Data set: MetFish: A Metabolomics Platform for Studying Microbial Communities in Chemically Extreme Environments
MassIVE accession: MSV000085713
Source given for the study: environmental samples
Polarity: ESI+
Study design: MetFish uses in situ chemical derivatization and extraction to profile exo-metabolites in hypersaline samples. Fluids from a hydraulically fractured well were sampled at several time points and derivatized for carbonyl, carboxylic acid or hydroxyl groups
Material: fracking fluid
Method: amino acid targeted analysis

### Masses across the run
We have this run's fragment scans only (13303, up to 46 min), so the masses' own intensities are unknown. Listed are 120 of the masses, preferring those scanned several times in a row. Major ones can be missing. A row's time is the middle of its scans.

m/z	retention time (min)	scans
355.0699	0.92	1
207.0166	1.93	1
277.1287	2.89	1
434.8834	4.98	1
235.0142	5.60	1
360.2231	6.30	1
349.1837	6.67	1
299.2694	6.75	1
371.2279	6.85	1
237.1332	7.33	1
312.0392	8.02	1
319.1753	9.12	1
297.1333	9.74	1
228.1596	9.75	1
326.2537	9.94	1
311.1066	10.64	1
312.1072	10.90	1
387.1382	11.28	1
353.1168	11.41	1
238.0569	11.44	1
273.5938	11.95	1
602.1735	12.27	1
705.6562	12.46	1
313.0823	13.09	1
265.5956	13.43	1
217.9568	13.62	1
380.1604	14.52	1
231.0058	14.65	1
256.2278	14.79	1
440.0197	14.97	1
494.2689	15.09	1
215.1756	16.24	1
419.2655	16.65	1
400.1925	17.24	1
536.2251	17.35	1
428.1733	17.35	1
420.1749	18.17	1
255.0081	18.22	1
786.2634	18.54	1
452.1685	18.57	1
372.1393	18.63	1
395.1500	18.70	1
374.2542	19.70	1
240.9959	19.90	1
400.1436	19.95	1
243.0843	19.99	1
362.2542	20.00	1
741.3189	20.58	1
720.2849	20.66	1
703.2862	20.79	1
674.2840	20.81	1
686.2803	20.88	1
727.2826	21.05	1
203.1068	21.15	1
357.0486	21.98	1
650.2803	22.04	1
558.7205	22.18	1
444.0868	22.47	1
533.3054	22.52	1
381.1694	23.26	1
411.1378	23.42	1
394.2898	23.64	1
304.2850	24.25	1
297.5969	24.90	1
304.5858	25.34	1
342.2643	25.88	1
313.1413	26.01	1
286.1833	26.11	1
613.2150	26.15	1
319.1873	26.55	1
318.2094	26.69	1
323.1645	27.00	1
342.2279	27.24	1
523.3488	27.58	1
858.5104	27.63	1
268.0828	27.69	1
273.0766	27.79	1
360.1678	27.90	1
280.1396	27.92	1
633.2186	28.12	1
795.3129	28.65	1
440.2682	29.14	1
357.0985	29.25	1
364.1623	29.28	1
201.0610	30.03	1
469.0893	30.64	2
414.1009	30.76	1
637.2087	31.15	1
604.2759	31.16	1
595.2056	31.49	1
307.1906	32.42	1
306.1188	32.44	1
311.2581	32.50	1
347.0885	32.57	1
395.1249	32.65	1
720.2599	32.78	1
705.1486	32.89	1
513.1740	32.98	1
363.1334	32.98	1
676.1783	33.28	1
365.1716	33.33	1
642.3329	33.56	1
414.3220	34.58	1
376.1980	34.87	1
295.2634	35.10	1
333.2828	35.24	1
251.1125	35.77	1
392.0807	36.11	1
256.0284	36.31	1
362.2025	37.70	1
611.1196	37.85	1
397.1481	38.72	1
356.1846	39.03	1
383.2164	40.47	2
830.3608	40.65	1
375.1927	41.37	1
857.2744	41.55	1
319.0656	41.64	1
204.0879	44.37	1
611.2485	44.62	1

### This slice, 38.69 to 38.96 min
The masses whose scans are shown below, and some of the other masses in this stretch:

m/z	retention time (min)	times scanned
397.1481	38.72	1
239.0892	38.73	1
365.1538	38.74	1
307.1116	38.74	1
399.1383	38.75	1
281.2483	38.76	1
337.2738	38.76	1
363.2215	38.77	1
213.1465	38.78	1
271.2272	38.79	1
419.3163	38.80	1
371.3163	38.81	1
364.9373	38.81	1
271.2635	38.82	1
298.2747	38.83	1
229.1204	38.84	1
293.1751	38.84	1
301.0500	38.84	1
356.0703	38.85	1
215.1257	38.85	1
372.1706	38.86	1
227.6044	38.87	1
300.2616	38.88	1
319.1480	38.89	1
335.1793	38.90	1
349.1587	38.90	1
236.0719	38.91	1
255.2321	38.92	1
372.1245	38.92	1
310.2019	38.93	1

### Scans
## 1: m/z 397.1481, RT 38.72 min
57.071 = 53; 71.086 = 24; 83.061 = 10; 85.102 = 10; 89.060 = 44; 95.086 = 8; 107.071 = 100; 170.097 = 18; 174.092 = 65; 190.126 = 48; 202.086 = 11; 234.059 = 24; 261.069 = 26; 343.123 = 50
By mass alone: 107.071 C4H11O3+, 95.086 C7H11+, 89.060 C4H9O2+, 85.102 C6H13+, 83.061 C4H7N2+, 71.086 C5H11+, 57.071 C4H9+. Often a marker: 89.060 (polyethylene glycol unit); isomers are possible.

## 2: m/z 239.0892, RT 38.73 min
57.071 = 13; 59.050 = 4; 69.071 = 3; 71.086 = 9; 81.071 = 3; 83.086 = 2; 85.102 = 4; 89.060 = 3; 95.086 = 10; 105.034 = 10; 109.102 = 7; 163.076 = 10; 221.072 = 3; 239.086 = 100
By mass alone: 109.102 C8H13+, 95.086 C7H11+, 89.060 C4H9O2+, 85.102 C6H13+, 83.086 C6H11+, 81.071 C6H9+, 71.086 C5H11+, 69.071 C5H9+, 59.050 C3H7O+, 57.071 C4H9+. Often a marker: 89.060 (polyethylene glycol unit); isomers are possible.

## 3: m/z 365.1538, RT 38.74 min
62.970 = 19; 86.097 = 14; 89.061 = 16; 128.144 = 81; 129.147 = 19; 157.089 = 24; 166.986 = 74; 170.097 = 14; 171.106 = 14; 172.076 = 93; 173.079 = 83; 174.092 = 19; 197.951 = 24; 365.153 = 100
C18H25N2O4S+; most likely C18H24N2O4S as [M+H]+. No structure assigned.
Possible structures for C18H24N2O4S [M+H]+ (probability): CC(C)CC(NS(=O)(=O)c1cccc2c(N(C)C)cccc12)C(=O)O, p=9%; CCC(C)C(NS(=O)(=O)c1cccc2c(N(C)C)cccc12)C(=O)O, p=7%; not listed, p=84%
Assigned peaks: 86.097: C5H12N+; 128.144: C8H18N+; 157.089: C11H11N+•; 172.076: C11H10NO+ (loss of C7H15NO3S); 365.153: precursor

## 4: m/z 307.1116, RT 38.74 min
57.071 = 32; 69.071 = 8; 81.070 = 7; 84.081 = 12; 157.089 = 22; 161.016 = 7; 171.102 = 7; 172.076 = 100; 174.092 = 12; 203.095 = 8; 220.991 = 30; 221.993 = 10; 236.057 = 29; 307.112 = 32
By mass alone: 84.081 C5H10N+, 81.070 C6H9+, 69.071 C5H9+, 57.071 C4H9+.

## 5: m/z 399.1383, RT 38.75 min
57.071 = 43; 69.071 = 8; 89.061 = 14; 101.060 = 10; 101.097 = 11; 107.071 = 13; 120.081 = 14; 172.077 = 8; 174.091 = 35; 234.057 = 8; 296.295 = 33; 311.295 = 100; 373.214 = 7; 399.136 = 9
By mass alone: 120.081 C8H10N+, 107.071 C4H11O3+, 101.097 C6H13O+, 89.061 C4H9O2+, 69.071 C5H9+, 57.071 C4H9+.

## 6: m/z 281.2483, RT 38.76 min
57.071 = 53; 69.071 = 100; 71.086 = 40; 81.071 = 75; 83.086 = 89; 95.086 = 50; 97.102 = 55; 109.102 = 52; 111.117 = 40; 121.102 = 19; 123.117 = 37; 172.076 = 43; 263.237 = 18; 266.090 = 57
Composition C18H33O2+; not identified further. Likely class: Fatty Acyls.
Assigned peaks: 57.071: C4H9+; 69.071: C5H9+; 71.086: C5H11+; 81.071: C6H9+; 83.086: C6H11+ (loss of C12H22O2); 95.086: C7H11+ (loss of C11H22O2); 97.102: C7H13+ (loss of C11H20O2); 109.102: C8H13+ (loss of C10H20O2); 111.117: C8H15+ (loss of C10H18O2); 121.102: C9H13+ (loss of C9H20O2); 123.117: C9H15+ (loss of C9H18O2)

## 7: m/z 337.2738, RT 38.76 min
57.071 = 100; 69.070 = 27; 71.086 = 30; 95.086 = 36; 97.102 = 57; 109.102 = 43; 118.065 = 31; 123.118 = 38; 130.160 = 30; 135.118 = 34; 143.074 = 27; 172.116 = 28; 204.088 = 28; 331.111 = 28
Tentative composition C21H37O3+.
Assigned peaks: 57.071: C4H9+; 69.070: C5H9+; 71.086: C5H11+; 95.086: C7H11+; 97.102: C7H13+; 109.102: C8H13+; 123.118: C9H15+; 135.118: C10H15+

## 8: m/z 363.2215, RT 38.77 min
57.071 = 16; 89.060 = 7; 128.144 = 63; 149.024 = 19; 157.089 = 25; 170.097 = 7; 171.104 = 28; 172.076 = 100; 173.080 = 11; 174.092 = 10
By mass alone: 128.144 C8H18N+, 89.060 C4H9O2+, 57.071 C4H9+.

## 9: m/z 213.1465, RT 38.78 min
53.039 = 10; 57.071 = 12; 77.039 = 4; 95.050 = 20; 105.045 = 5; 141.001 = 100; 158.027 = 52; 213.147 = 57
By mass alone: 57.071 C4H9+.

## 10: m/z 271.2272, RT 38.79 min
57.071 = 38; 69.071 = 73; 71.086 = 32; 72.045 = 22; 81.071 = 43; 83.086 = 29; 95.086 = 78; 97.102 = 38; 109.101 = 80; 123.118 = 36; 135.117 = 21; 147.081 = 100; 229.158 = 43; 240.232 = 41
Composition C16H31O3+; not identified further.
Assigned peaks: 57.071: C4H9+; 69.071: C5H9+; 71.086: C5H11+; 81.071: C6H9+ (loss of C10H22O3); 83.086: C6H11+ (loss of C10H20O3); 95.086: C7H11+ (loss of C9H20O3); 97.102: C7H13+ (loss of C9H18O3); 109.101: C8H13+ (loss of C8H18O3); 123.118: C9H15+ (loss of C7H16O3); 135.117: C10H15+

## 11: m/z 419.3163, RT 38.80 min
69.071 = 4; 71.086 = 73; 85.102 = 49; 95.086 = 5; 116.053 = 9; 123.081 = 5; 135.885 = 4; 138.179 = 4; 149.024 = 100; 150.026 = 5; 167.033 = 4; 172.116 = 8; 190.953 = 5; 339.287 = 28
[M+H]+ of C26H42O4; probably Diisononyl phthalate, CC(C)CCCCCCOC(=O)c1ccccc1C(=O)OCCCCCCC(C)C or a near isomer. Likely class: Benzene and substituted derivatives.
Possible structures for C26H42O4 [M+H]+ (probability): Diisononyl phthalate, CC(C)CCCCCCOC(=O)c1ccccc1C(=O)OCCCCCCC(C)C, p=20%; Bis(3,5,5-trimethylhexyl) phthalate, CC(CCOC(=O)c1ccccc1C(=O)OCCC(C)CC(C)(C)C)CC(C)(C)C, p=9%; bis(2,4-dimethylheptyl) benzene-1,2-dicarboxylate, CCCC(C)CC(C)COC(=O)c1ccccc1C(=O)OCC(C)CC(C)CCC, p=5%; Dinonyl phthalate, CCCCCCCCCOC(=O)c1ccccc1C(=O)OCCCCCCCCC, p=4%; not listed, p=62%
Assigned peaks: 69.071: C5H9+; 71.086: C5H11+; 85.102: C6H13+; 95.086: C7H11+; 123.081: C8H11O+; 149.024: C8H5O3+

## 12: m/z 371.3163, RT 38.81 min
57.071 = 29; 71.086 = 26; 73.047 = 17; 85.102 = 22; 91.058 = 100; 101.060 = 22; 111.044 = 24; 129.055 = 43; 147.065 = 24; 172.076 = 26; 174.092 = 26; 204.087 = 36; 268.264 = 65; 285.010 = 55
C22H43O4+; most likely C22H42O4 as [M+H]+. No structure assigned. Some main peaks are unassigned, so the spectrum may be mixed.

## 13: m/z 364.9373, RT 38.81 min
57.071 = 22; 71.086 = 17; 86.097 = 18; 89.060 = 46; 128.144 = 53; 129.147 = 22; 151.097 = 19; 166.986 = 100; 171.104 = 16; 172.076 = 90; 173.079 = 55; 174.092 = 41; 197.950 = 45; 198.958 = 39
Likely inorganic or metal-containing ion. A better scan would help confirm this.

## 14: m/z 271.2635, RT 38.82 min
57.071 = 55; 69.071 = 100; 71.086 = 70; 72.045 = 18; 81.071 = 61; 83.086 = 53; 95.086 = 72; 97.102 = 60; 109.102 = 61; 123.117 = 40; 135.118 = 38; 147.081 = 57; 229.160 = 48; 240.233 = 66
C17H35O2+; most likely C17H34O2 as [M+H]+. No structure assigned.
Possible structures for C17H34O2 [M+H]+ (probability): Isopropyl myristate, CCCCCCCCCCCCCC(=O)OC(C)C, p=13%; COC1(C)CCC(C(C)(CCCC(C)C)OC)C1C, p=5%; not listed, p=82%
Assigned peaks: 57.071: C4H9+; 69.071: C5H9+; 71.086: C5H11+; 81.071: C6H9+; 83.086: C6H11+ (loss of C11H24O2); 95.086: C7H11+; 97.102: C7H13+ (loss of C10H22O2); 109.102: C8H13+; 123.117: C9H15+; 135.118: C10H15+

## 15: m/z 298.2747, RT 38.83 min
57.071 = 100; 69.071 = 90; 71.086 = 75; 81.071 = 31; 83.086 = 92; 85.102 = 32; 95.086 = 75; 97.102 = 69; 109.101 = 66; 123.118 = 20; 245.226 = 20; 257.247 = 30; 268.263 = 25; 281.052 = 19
Composition C18H36NO2+; not identified further.
Assigned peaks: 57.071: C4H9+; 69.071: C5H9+; 71.086: C5H11+; 81.071: C6H9+; 83.086: C6H11+; 85.102: C6H13+; 95.086: C7H11+; 97.102: C7H13+; 109.101: C8H13+ (loss of C10H23NO2); 123.118: C9H15+ (loss of C9H21NO2)

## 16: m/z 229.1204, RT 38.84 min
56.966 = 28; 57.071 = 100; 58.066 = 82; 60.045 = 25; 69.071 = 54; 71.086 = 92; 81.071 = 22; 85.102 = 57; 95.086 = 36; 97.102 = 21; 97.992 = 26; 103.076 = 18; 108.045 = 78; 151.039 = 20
By mass alone: 108.045 C6H6NO+, 103.076 C5H11O2+, 97.102 C7H13+, 95.086 C7H11+, 85.102 C6H13+, 81.071 C6H9+, 71.086 C5H11+, 69.071 C5H9+, 60.045 C2H6NO+, 58.066 C3H8N+, 57.071 C4H9+.

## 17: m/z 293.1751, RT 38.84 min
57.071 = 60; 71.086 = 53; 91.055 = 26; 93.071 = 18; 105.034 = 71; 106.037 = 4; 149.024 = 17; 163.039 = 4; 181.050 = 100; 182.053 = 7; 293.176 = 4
Tentatively 4-O-(2-ethylhexyl) 1-O-methyl benzene-1,4-dicarboxylate, CCCCC(CC)COC(=O)c1ccc(C(=O)OC)cc1 or a related isomer (C17H24O4, [M+H]+). Likely class: Benzene and substituted derivatives.
Possible structures for C17H24O4 [M+H]+ (probability): 4-O-(2-ethylhexyl) 1-O-methyl benzene-1,4-dicarboxylate, CCCCC(CC)COC(=O)c1ccc(C(=O)OC)cc1, p=27%; 1-O-methyl 4-O-octyl benzene-1,4-dicarboxylate, CCCCCCCCOC(=O)c1ccc(C(=O)OC)cc1, p=18%; not listed, p=55%
Assigned peaks: 57.071: C4H9+; 71.086: C5H11+; 91.055: C7H7+; 93.071: C7H9+; 105.034: C7H5O+ (loss of C10H20O3); 149.024: C8H5O3+ (loss of C9H20O); 163.039: C9H7O3+ (loss of C8H18O); 181.050: C9H9O4+ (loss of C8H16); 293.176: precursor

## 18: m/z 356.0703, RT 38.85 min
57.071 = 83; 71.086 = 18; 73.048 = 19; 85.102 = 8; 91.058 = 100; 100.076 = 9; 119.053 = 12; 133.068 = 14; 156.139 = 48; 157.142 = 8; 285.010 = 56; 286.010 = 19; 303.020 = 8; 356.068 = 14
Ranked ion formulas (unconfirmed): C17H14N3O4S+, score 0.48. By mass alone: 100.076 C5H10NO+, 85.102 C6H13+, 71.086 C5H11+, 57.071 C4H9+.

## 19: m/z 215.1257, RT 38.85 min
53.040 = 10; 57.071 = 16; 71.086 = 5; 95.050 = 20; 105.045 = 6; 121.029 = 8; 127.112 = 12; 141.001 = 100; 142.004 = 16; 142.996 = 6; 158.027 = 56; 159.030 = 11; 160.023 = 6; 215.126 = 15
By mass alone: 105.045 C6H5N2+, 57.071 C4H9+.

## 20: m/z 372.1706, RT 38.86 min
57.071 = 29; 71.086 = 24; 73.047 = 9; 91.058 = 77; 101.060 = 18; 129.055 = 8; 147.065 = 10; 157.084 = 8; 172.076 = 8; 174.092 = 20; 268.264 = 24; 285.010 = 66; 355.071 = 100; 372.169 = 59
By mass alone: 101.060 C5H9O2+, 71.086 C5H11+, 57.071 C4H9+.

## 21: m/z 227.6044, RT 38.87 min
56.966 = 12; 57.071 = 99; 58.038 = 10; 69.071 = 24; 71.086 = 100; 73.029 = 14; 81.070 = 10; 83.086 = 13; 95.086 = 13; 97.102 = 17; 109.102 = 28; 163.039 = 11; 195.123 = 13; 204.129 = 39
No confident match or formula.

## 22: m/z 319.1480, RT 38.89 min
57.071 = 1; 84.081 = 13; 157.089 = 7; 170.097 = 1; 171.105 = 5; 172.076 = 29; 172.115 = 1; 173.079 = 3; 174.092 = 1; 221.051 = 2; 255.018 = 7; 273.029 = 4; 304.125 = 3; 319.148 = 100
[M+H]+ of C17H22N2O2S, probably N,N-dimethyl-5-piperidin-1-ylsulfonylnaphthalen-1-amine, CN(C)c1cccc2c(S(=O)(=O)N3CCCCC3)cccc12. Likely class: Naphthalenes.
Possible structures for C17H22N2O2S [M+H]+ (probability): N,N-dimethyl-5-piperidin-1-ylsulfonylnaphthalen-1-amine, CN(C)c1cccc2c(S(=O)(=O)N3CCCCC3)cccc12, p=72%; not listed, p=28%
Assigned peaks: 57.071: C4H9+; 84.081: C5H10N+ tetrahydropyridinium (piperidine type); 157.089: C11H11N+•; 172.076: C11H10NO+ (loss of C6H13NOS); 319.148: precursor

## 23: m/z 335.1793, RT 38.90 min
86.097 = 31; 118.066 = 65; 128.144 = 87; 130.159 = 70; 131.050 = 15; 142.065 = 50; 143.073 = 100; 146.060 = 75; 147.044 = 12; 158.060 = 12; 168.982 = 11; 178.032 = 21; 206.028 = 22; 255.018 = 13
Tentatively 6-amino-N,N-dibutylnaphthalene-1-sulfonamide, CCCCN(CCCC)S(=O)(=O)c1cccc2cc(N)ccc12 or a related isomer (C18H26N2O2S, [M+H]+). Likely class: Naphthalenes.
Assigned peaks: 86.097: C5H12N+; 118.066: C8H8N+; 128.144: C8H18N+; 130.159: C8H20N+; 131.050: C9H7O+; 142.065: C10H8N+ (loss of C8H19NO2S); 143.073: C10H9N+•; 146.060: C9H8NO+ (loss of C9H19NOS); 147.044: C9H7O2+ (loss of C9H20N2S); 158.060: C10H8NO+ (loss of C8H19NOS); 178.032: C9H8NOS+ (loss of C9H19NO); 206.028: C10H8NO2S+ (loss of C8H19N)

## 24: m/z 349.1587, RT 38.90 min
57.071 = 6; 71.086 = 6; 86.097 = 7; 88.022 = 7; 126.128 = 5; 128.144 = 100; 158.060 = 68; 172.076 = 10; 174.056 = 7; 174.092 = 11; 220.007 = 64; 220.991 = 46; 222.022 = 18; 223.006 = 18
Ranked ion formulas (unconfirmed): C18H25N2O3S+, score 0.66. The first would be C18H24N2O3S as [M+H]+. Assuming C18H25N2O3S+: peaks explained: 222.022 C10H8NO3S+, 220.007 C10H6NO3S+, 174.056 C10H8NO2+, 172.076 C11H10NO+, 158.060 C10H8NO+, 128.144 C8H18N+, 126.128 C8H16N+, 88.022 C3H6NS+, 86.097 C5H12N+, 71.086 C5H11+, 57.071 C4H9+.

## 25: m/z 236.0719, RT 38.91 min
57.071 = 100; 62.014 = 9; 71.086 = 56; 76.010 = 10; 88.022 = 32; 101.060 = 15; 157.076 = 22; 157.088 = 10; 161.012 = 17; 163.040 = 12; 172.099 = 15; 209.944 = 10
Ranked ion formulas (unconfirmed): C10H13F3NS+, score 0.69. The first would be C10H12F3NS as [M+H]+. Assuming C10H13F3NS+: fragment formulas: 163.040 C7H9F2S+, 88.022 C3H6NS+, 71.086 C5H11+, 57.071 C4H9+.

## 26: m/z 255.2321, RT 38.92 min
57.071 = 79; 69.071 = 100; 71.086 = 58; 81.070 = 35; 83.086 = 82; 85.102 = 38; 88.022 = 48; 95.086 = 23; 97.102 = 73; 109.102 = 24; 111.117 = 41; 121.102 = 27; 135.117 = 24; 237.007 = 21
Composition C16H31O2+; not identified further. Likely class: Fatty Acyls.
Assigned peaks: 57.071: C4H9+ (loss of C12H22O2); 69.071: C5H9+ (loss of C11H22O2); 71.086: C5H11+ (loss of C11H20O2); 81.070: C6H9+ (loss of C10H22O2); 83.086: C6H11+ (loss of C10H20O2); 85.102: C6H13+ (loss of C10H18O2); 95.086: C7H11+ (loss of C9H20O2); 97.102: C7H13+ (loss of C9H18O2); 109.102: C8H13+ (loss of C8H18O2); 111.117: C8H15+ (loss of C8H16O2); 121.102: C9H13+; 135.117: C10H15+

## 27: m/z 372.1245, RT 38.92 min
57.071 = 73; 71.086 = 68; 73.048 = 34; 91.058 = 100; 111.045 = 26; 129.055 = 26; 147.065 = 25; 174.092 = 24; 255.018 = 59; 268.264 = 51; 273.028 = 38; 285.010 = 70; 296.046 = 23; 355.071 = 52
By mass alone: 129.055 C6H9O3+, 111.045 C6H7O2+, 71.086 C5H11+, 57.071 C4H9+.

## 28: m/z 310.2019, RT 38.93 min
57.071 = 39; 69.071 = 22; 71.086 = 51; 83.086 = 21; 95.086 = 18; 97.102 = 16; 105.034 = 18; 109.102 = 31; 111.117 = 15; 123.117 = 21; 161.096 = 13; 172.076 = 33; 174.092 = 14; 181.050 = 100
C17H28NO4+; most likely C17H24O4 as [M+NH4]+. No structure assigned.
Assigned peaks: 57.071: C4H9+; 69.071: C5H9+; 71.086: C5H11+; 83.086: C6H11+; 95.086: C7H11+; 97.102: C7H13+; 105.034: C7H5O+; 109.102: C8H13+; 111.117: C8H15+ (loss of C9H13NO4); 123.117: C9H15+ (loss of C8H13NO4); 161.096: C11H13O+ (loss of C6H15NO3); 181.050: C9H9O4+ (loss of C8H19N)

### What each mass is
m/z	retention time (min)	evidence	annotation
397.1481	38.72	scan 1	not assigned
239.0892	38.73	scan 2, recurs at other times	not assigned (perhaps background, or a peak's tail)
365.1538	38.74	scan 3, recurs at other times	probably C18H24N2O4S [M+H]+ (perhaps background, or a peak's tail)
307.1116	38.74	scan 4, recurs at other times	not assigned (perhaps background, or a peak's tail)
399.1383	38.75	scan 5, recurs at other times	not assigned (perhaps background, or a peak's tail)
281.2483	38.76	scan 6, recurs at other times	C18H33O2+ (perhaps background, or a peak's tail)
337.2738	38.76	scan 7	tentatively C21H37O3+
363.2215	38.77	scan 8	not assigned
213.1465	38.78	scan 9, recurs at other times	not assigned (perhaps background, or a peak's tail)
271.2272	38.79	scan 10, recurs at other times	C16H31O3+ (perhaps background, or a peak's tail)
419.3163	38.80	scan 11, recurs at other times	likely Diisononyl phthalate or an isomer, C26H42O4 [M+H]+, usually a lab contaminant (perhaps background, or a peak's tail)
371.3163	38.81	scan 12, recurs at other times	probably C22H42O4 [M+H]+ (the spectrum may be mixed) (perhaps background, or a peak's tail)
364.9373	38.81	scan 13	probably an inorganic or metal-containing ion
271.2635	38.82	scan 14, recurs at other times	probably C17H34O2 [M+H]+ (perhaps background, or a peak's tail)
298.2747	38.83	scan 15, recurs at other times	C18H36NO2+ (perhaps background, or a peak's tail)
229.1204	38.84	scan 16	not assigned
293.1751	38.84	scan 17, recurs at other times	tentatively 4-O-(2-ethylhexyl) 1-O-methyl benzene-1,4-dicarboxylate or an isomer, C17H24O4 [M+H]+ (perhaps background, or a peak's tail)
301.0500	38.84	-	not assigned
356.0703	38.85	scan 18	not assigned
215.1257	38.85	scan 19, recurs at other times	not assigned (perhaps background, or a peak's tail)
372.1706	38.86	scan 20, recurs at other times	not assigned (perhaps background, or a peak's tail)
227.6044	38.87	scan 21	not assigned
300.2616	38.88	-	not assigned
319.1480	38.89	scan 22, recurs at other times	likely N,N-dimethyl-5-piperidin-1-ylsulfonylnaphthalen-1-amine, C17H22N2O2S [M+H]+ (perhaps background, or a peak's tail)
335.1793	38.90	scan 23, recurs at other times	tentatively 6-amino-N,N-dibutylnaphthalene-1-sulfonamide or an isomer, C18H26N2O2S [M+H]+ (perhaps background, or a peak's tail)
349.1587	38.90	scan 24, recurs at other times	not assigned (perhaps background, or a peak's tail)
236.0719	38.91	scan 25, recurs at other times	not assigned (perhaps background, or a peak's tail)
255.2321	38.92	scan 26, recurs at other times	C16H31O2+ (perhaps background, or a peak's tail)
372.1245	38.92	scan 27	not assigned
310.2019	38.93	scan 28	probably C17H24O4 [M+NH4]+